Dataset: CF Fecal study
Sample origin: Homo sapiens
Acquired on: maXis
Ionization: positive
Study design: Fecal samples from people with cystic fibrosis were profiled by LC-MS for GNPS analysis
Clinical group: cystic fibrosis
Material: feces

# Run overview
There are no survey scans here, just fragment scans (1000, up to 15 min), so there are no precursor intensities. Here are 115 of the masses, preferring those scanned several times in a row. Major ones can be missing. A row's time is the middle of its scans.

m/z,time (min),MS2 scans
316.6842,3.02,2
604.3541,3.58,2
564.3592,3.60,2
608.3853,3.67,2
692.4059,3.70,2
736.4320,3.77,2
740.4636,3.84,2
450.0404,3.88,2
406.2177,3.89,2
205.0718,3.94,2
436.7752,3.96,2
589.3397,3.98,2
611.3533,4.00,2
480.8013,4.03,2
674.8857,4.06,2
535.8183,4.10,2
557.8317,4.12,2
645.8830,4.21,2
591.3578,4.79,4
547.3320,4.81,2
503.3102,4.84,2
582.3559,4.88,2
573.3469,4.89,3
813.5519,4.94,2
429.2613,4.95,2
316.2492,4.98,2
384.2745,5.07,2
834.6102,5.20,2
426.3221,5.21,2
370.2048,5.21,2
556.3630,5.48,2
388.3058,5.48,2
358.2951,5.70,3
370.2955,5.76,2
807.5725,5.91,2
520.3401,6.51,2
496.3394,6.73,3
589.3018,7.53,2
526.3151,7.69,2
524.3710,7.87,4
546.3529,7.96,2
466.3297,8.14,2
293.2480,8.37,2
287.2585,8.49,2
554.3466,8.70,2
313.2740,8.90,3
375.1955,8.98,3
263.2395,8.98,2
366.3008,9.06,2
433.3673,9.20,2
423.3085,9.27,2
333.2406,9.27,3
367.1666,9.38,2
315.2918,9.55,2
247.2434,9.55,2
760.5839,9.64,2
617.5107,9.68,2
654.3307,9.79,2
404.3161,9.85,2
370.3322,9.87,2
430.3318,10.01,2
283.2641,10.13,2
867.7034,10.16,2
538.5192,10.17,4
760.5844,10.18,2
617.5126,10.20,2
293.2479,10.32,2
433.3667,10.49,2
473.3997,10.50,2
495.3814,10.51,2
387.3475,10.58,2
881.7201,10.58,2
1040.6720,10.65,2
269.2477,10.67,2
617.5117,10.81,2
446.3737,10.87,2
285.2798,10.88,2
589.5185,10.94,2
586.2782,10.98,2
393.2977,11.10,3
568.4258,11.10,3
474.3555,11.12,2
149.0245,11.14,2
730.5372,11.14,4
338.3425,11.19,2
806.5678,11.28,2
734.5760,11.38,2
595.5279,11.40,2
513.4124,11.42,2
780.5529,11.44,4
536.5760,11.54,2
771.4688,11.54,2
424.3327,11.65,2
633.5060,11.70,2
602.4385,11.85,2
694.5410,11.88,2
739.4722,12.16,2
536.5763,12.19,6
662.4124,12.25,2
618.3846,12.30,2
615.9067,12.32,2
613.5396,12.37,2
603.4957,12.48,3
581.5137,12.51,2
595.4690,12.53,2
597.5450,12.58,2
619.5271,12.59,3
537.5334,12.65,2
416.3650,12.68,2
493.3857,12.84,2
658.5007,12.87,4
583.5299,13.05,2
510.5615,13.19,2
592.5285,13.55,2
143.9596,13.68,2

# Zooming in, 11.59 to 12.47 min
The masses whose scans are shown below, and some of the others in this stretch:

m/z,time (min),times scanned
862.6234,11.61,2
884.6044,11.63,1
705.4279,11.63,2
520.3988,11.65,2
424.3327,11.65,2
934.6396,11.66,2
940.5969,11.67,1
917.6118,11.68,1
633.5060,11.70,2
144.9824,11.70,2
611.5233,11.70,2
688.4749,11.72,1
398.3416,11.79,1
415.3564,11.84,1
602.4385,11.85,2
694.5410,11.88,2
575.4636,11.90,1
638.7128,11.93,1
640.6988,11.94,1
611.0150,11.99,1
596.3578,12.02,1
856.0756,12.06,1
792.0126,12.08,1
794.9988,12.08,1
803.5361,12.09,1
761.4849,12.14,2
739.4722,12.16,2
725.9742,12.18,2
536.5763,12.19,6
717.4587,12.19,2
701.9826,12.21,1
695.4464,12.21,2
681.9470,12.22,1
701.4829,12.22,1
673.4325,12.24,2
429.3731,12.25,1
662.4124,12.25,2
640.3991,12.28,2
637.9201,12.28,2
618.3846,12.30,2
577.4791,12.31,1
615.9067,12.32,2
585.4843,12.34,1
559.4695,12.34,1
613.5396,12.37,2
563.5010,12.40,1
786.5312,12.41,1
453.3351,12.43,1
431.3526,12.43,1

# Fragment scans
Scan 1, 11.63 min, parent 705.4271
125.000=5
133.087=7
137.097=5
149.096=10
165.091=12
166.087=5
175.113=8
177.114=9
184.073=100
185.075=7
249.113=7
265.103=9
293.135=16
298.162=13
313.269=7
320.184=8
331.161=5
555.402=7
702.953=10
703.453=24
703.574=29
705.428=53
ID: Low-mass fragments fit 137.097 C9H13O+, 133.087 C6H13O3+.

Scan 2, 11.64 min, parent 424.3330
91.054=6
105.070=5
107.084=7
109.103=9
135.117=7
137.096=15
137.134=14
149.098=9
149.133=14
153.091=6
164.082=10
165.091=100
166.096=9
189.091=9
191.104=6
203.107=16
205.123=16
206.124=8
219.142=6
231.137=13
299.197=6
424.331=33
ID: Low-mass fragments fit 149.133 C11H17+, 137.134 C10H17+, 135.117 C10H15+, 105.070 C8H9+, 91.054 C7H7+.

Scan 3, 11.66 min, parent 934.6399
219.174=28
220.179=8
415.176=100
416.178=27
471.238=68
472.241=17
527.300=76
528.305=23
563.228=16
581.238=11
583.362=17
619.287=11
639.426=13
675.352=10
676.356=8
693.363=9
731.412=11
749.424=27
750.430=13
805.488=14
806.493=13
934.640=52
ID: [M+NH4]+ of C56H84O10; a weak lead is CC(C)(C)c1cc(CCC(=O)OCC(CO)(COC(=O)CCc2cc(C(C)(C)C)c(O)c(C(C)(C)C)c2)COC(=O)CCc2cc(C(C)(C)C)c(O)c(C(C)(C)C)c2)cc(C(C)(C)C)c1O or something close to it. This ion alone may not settle the call.
Peaks: 219.174: C15H23O+ | 415.176: C23H27O7+ | 471.238: C27H35O7+ | 527.300: C31H43O7+ | 581.238: C32H37O10+ | 583.362: C35H51O7+ | 639.426: C39H59O7+ | 693.363: C40H53O10+ | 749.424: C44H61O10+ (C12H27N lost) | 750.430: C44H62O10+• | 805.488: C48H69O10+ (C8H19N lost) | 806.493: C48H70O10+• | 934.640: C56H88NO10+ (precursor)

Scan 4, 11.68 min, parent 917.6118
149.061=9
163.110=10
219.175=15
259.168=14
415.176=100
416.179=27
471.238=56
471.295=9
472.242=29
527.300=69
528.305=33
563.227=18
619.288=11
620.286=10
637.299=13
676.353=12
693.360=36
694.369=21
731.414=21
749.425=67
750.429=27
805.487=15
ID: Appears at about the same time as scan 3, and together they fit one molecule, C56H84O10, as [M+NH4]+ there and [M+H]+ here. [M+H]+ of C56H84O10; best candidate, uncertain: CC(C)(C)c1cc(CCC(=O)OCC(CO)(COC(=O)CCc2cc(C(C)(C)C)c(O)c(C(C)(C)C)c2)COC(=O)CCc2cc(C(C)(C)C)c(O)c(C(C)(C)C)c2)cc(C(C)(C)C)c1O.
Chance of each structure for C56H84O10 [M+H]+: CC(C)(C)c1cc(CCC(=O)OCC(CO)(COC(=O)CCc2cc(C(C)(C)C)c(O)c(C(C)(C)C)c2)COC(=O)CCc2cc(C(C)(C)C)c(O)c(C(C)(C)C)c2)cc(C(C)(C)C)c1O: 66% | other: 34%
Peaks: 219.175: C15H23O+ | 259.168: C17H23O2+ | 415.176: C23H27O7+ | 471.238: C27H35O7+ | 471.295: C25H43O8+ | 472.242: C34H32O2+• | 527.300: C31H43O7+ | 563.227: C32H35O9+ | 619.288: C36H43O9+ | 637.299: C36H45O10+ | 693.360: C40H53O10+ | 694.369: C40H54O10+• | 731.414: C44H59O9+ (C12H26O lost) | 749.425: C44H61O10+ (C12H24 lost) | 805.487: C48H69O10+ (C8H16 lost)

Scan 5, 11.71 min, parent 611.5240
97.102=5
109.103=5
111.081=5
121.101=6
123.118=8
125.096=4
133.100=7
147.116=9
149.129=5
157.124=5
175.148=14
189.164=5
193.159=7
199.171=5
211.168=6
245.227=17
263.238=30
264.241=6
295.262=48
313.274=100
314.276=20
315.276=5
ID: Ion C37H71O6+, likely [M+H]+ of C37H70O6; structure open. This ion alone may not settle the call.
Peaks: 97.102: C7H13+ | 111.081: C7H11O+ | 121.101: C9H13+ | 123.118: C9H15+ | 125.096: C8H13O+ | 147.116: C11H15+ | 157.124: C9H17O2+ | 175.148: C13H19+ | 189.164: C14H21+ | 193.159: C13H21O+ | 245.227: C18H29+ | 263.238: C18H31O+ | 295.262: C19H35O2+ | 313.274: C19H37O3+

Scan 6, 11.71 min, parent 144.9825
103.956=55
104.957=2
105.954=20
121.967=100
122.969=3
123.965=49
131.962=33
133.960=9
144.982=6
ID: Likely inorganic or metal-containing ion.

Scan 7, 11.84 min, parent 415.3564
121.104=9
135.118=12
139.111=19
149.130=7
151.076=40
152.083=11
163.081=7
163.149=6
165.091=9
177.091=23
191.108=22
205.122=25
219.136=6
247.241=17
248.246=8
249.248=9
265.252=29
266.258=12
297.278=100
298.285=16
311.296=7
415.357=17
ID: Ion formula probably C28H47O2+. This scan alone may not settle the call.
Chance of each structure for C28H46O2 [M+H]+: CC(C)=CCCC(C)CCCC(C)CCCC1(C)CCc2cc(O)c(C)c(C)c2O1: 16% | CC(C)=CCCC(C)CCCC(C)CCCC1(C)CCc2c(C)c(O)cc(C)c2O1: 15% | other: 69%
Peaks: 139.111: C9H15O+ | 151.076: C9H11O2+ | 152.083: C9H12O2+• | 163.149: C12H19+ | 165.091: C10H13O2+ | 177.091: C11H13O2+ | 205.122: C13H17O2+ | 247.241: C18H31+ (C10H16O2 lost) | 265.252: C18H33O+ (C10H14O lost) | 297.278: C19H37O2+ (C9H10 lost) | 311.296: C20H39O2+ (C8H8 lost) | 415.357: C28H47O2+ (precursor)

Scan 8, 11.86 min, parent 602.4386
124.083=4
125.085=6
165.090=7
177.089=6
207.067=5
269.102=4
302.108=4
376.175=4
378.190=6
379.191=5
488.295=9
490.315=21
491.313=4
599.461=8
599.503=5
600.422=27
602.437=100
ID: Ion formula probably C34H61NNaO6+. This scan alone may not settle the call.

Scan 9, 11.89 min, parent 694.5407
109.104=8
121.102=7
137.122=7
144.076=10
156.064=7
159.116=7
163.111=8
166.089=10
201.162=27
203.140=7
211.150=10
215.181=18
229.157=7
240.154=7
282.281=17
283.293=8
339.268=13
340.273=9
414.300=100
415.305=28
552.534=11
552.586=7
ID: Ion formula probably C44H72NO5+. This scan alone may not settle the call.
Peaks: 121.102: C9H13+ | 159.116: C12H15+ | 163.111: C11H15O+ | 229.157: C16H21O+ | 282.281: C18H36NO+ | 339.268: C24H35O+ | 414.300: C26H40NO3+

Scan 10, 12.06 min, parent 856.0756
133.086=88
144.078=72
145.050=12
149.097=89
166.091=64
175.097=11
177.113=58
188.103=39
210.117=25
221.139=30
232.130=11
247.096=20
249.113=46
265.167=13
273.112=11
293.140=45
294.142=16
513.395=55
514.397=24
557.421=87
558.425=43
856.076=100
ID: Low-mass fragments fit 149.097 C10H13O+.

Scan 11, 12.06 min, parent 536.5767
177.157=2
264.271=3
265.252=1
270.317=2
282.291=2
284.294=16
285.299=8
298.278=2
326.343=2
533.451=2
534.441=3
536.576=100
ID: [M+H]+ of C36H73NO; a weak lead is N-octadecyloctadecanamide, CCCCCCCCCCCCCCCCCCNC(=O)CCCCCCCCCCCCCCCCC or something close to it. Class: Fatty Acyls.
Peaks: 265.252: C18H33O+ | 270.317: C18H40N+ | 284.294: C18H38NO+ | 326.343: C21H44NO+ | 536.576: C36H74NO+ (precursor)

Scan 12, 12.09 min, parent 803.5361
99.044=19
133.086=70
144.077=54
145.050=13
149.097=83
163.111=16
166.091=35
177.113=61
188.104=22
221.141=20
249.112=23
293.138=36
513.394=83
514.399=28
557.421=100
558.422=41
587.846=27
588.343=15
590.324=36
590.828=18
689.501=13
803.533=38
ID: Low-mass fragments fit 149.097 C10H13O+, 133.086 C6H13O3+.

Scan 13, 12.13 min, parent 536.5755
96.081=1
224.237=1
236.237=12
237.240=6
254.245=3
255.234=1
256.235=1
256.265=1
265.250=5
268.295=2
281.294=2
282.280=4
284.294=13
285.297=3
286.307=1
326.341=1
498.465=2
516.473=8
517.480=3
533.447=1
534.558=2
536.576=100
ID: Ion C36H74NO+, likely [M+H]+ of C36H73NO; structure open.

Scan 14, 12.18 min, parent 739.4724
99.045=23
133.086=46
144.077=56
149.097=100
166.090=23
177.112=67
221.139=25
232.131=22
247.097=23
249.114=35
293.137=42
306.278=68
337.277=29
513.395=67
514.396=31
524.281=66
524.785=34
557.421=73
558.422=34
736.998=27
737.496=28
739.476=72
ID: Low-mass fragments fit 149.097 C10H13O+, 133.086 C6H13O3+, 99.045 C5H7O2+.

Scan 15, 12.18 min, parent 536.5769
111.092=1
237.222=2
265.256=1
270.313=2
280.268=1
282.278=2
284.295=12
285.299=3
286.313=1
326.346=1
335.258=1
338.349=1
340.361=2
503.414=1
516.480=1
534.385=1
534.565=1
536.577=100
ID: Ion formula probably C36H74NO+. This scan alone may not settle the call.
Chance of each structure for C36H73NO [M+H]+: N-octadecyloctadecanamide, CCCCCCCCCCCCCCCCCCNC(=O)CCCCCCCCCCCCCCCCC: 33% | 16-methyl-N-(16-methylheptadecyl)heptadecanamide, CC(C)CCCCCCCCCCCCCCCNC(=O)CCCCCCCCCCCCCCC(C)C: 16% | other: 51%
Peaks: 237.222: C16H29O+ | 282.278: C18H36NO+ | 284.295: C18H38NO+ | 536.577: C36H74NO+ (precursor)

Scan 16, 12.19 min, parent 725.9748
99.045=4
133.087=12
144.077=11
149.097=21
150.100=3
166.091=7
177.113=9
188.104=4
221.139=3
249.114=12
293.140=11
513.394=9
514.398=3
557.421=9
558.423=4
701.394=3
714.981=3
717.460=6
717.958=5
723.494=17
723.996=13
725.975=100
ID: Low-mass fragments fit 149.097 C10H13O+, 133.087 C6H13O3+, 99.045 C5H7O2+.

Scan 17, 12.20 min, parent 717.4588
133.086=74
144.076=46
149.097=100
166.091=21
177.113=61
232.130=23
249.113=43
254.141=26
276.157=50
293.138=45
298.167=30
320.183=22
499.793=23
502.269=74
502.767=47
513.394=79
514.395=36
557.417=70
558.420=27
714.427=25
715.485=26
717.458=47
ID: Low-mass fragments fit 149.097 C10H13O+.

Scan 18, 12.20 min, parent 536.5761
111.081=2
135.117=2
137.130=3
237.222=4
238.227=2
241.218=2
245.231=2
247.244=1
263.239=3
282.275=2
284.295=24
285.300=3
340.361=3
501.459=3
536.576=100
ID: Ion formula probably C36H74NO+. This scan alone may not settle the call.
Chance of each structure for C36H73NO [M+H]+: N-octadecyloctadecanamide, CCCCCCCCCCCCCCCCCCNC(=O)CCCCCCCCCCCCCCCCC: 33% | 16-methyl-N-(16-methylheptadecyl)heptadecanamide, CC(C)CCCCCCCCCCCCCCCNC(=O)CCCCCCCCCCCCCCC(C)C: 16% | other: 51%
Peaks: 111.081: C7H11O+ | 135.117: C10H15+ | 237.222: C16H29O+ | 284.295: C18H38NO+ | 536.576: C36H74NO+ (precursor)

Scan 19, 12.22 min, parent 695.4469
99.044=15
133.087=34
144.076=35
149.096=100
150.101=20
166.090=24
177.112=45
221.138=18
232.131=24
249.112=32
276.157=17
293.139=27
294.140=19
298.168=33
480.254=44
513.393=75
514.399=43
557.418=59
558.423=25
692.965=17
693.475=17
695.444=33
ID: Low-mass fragments fit 144.076 C5H10N3O2+, 133.087 C6H13O3+.

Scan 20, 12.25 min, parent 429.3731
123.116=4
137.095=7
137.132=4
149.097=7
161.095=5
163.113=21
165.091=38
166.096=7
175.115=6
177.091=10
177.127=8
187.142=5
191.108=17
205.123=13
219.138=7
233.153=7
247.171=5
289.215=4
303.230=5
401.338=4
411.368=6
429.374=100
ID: Ion formula C29H49O2+; adduct and structure open. This scan alone may not settle the call.
Peaks: 137.132: C10H17+ | 149.097: C10H13O+ | 163.113: C11H15O+ | 165.091: C10H13O2+ | 177.091: C11H13O2+ | 177.127: C12H17O+ | 191.108: C12H15O2+ | 205.123: C13H17O2+ | 219.138: C14H19O2+ | 233.153: C15H21O2+ (C14H28 lost) | 247.171: C16H23O2+ (C13H26 lost) | 289.215: C19H29O2+ (C10H20 lost) | 429.374: C29H49O2+ (precursor)

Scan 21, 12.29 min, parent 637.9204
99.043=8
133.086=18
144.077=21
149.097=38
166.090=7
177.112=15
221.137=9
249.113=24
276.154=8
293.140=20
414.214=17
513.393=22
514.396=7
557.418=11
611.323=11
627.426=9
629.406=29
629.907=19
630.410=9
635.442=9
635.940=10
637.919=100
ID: Low-mass fragments fit 149.097 C10H13O+, 133.086 C6H13O3+.

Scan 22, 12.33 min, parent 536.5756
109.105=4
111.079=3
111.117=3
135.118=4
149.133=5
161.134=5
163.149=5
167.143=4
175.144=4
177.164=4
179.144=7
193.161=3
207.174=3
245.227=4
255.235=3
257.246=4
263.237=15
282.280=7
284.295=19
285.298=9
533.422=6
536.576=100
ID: Ion formula probably C36H74NO+. This scan alone may not settle the call.

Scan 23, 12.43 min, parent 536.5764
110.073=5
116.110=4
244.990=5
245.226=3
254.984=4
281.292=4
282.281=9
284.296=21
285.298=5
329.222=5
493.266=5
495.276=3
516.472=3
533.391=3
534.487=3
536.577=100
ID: [M+H]+ of C36H73NO; a weak lead is N-octadecyloctadecanamide, CCCCCCCCCCCCCCCCCCNC(=O)CCCCCCCCCCCCCCCCC or something close to it.

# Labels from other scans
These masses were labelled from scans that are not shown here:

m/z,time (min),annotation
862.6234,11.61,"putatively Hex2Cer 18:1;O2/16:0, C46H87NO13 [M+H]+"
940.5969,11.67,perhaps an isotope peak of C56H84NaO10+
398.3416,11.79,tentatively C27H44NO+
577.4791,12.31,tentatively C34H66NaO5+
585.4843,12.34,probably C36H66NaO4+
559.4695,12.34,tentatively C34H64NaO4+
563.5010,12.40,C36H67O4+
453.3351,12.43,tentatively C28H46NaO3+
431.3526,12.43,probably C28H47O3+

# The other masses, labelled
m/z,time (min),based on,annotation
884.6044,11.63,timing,probably [M+Na]+ of the molecule that gives 862.6234 (putatively Hex2Cer 18:1;O2/16:0)
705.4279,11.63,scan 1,no label
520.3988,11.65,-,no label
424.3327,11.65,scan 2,no label
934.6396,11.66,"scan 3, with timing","probably [M+NH4]+ of the molecule that gives 917.6118 (C56H84O10), usually a lab contaminant"
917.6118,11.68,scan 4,"tentatively CC(C)(C)c1cc(CCC(=O)OCC(CO)(COC(=O)CCc2cc(C(C)(C)C)c(O)c(C(C)(C)C)c2)COC(=O)CCc2cc(C(C)(C)C)c(O)c(C(C)(C)C)c2)cc(C(C)(C)C)c1O, C56H84O10 [M+H]+, usually a lab contaminant"
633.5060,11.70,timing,probably [M+Na]+ of the molecule that gives 611.5233 (C37H70O6)
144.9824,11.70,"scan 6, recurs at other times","probably an inorganic or metal-containing ion (perhaps background, or a peak's tail)"
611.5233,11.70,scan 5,probably C37H70O6 [M+H]+
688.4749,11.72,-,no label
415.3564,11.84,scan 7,tentatively C28H47O2+
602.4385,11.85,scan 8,tentatively C34H61NNaO6+
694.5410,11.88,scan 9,tentatively C44H72NO5+
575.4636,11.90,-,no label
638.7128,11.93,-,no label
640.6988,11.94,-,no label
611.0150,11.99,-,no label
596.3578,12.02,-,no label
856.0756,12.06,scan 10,no label
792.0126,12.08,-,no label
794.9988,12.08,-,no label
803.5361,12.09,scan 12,no label
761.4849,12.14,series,"likely a PEG-type polymer or detergent, in a series 44.026 Da apart in neutral mass"
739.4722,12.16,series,"likely a PEG-type polymer or detergent, in a series 44.026 Da apart in neutral mass"
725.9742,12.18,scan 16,no label
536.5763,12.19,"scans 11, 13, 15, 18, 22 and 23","tentatively N-octadecyloctadecanamide or an isomer, C36H73NO [M+H]+, usually a lab contaminant"
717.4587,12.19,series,"likely a PEG-type polymer or detergent, in a series 44.026 Da apart in neutral mass"
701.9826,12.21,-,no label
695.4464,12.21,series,"likely a PEG-type polymer or detergent, in a series 44.026 Da apart in neutral mass"
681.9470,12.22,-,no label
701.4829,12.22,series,"likely a PEG-type polymer or detergent, in a series 44.026 Da apart in neutral mass"
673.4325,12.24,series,"likely a PEG-type polymer or detergent, in a series 44.026 Da apart in neutral mass"
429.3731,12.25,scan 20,probably C29H49O2+
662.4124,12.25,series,"likely a PEG-type polymer or detergent, in a series 44.026 Da apart in neutral mass"
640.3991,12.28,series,"likely a PEG-type polymer or detergent, in a series 44.026 Da apart in neutral mass"
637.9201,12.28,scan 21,no label
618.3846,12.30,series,"likely a PEG-type polymer or detergent, in a series 44.026 Da apart in neutral mass"
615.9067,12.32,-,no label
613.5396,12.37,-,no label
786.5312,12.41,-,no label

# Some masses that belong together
- At 11.61 min, 2 masses probably come from one molecule, putatively Hex2Cer 18:1;O2/16:0 (C46H87NO13): 862.6234 [M+H]+ and 884.6044 [M+Na]+.
- At 11.68 min, 2 masses probably come from one molecule, tentatively CC(C)(C)c1cc(CCC(=O)OCC(CO)(COC(=O)CCc2cc(C(C)(C)C)c(O)c(C(C)(C)C)c2)COC(=O)CCc2cc(C(C)(C)C)c(O)c(C(C)(C)C)c2)cc(C(C)(C)C)c1O (C56H84O10), usually a lab contaminant: 917.6118 [M+H]+ and 934.6396 [M+NH4]+.
- At 11.70 min, 2 masses probably come from one molecule, C37H70O6: 611.5233 [M+H]+ and 633.5060 [M+Na]+.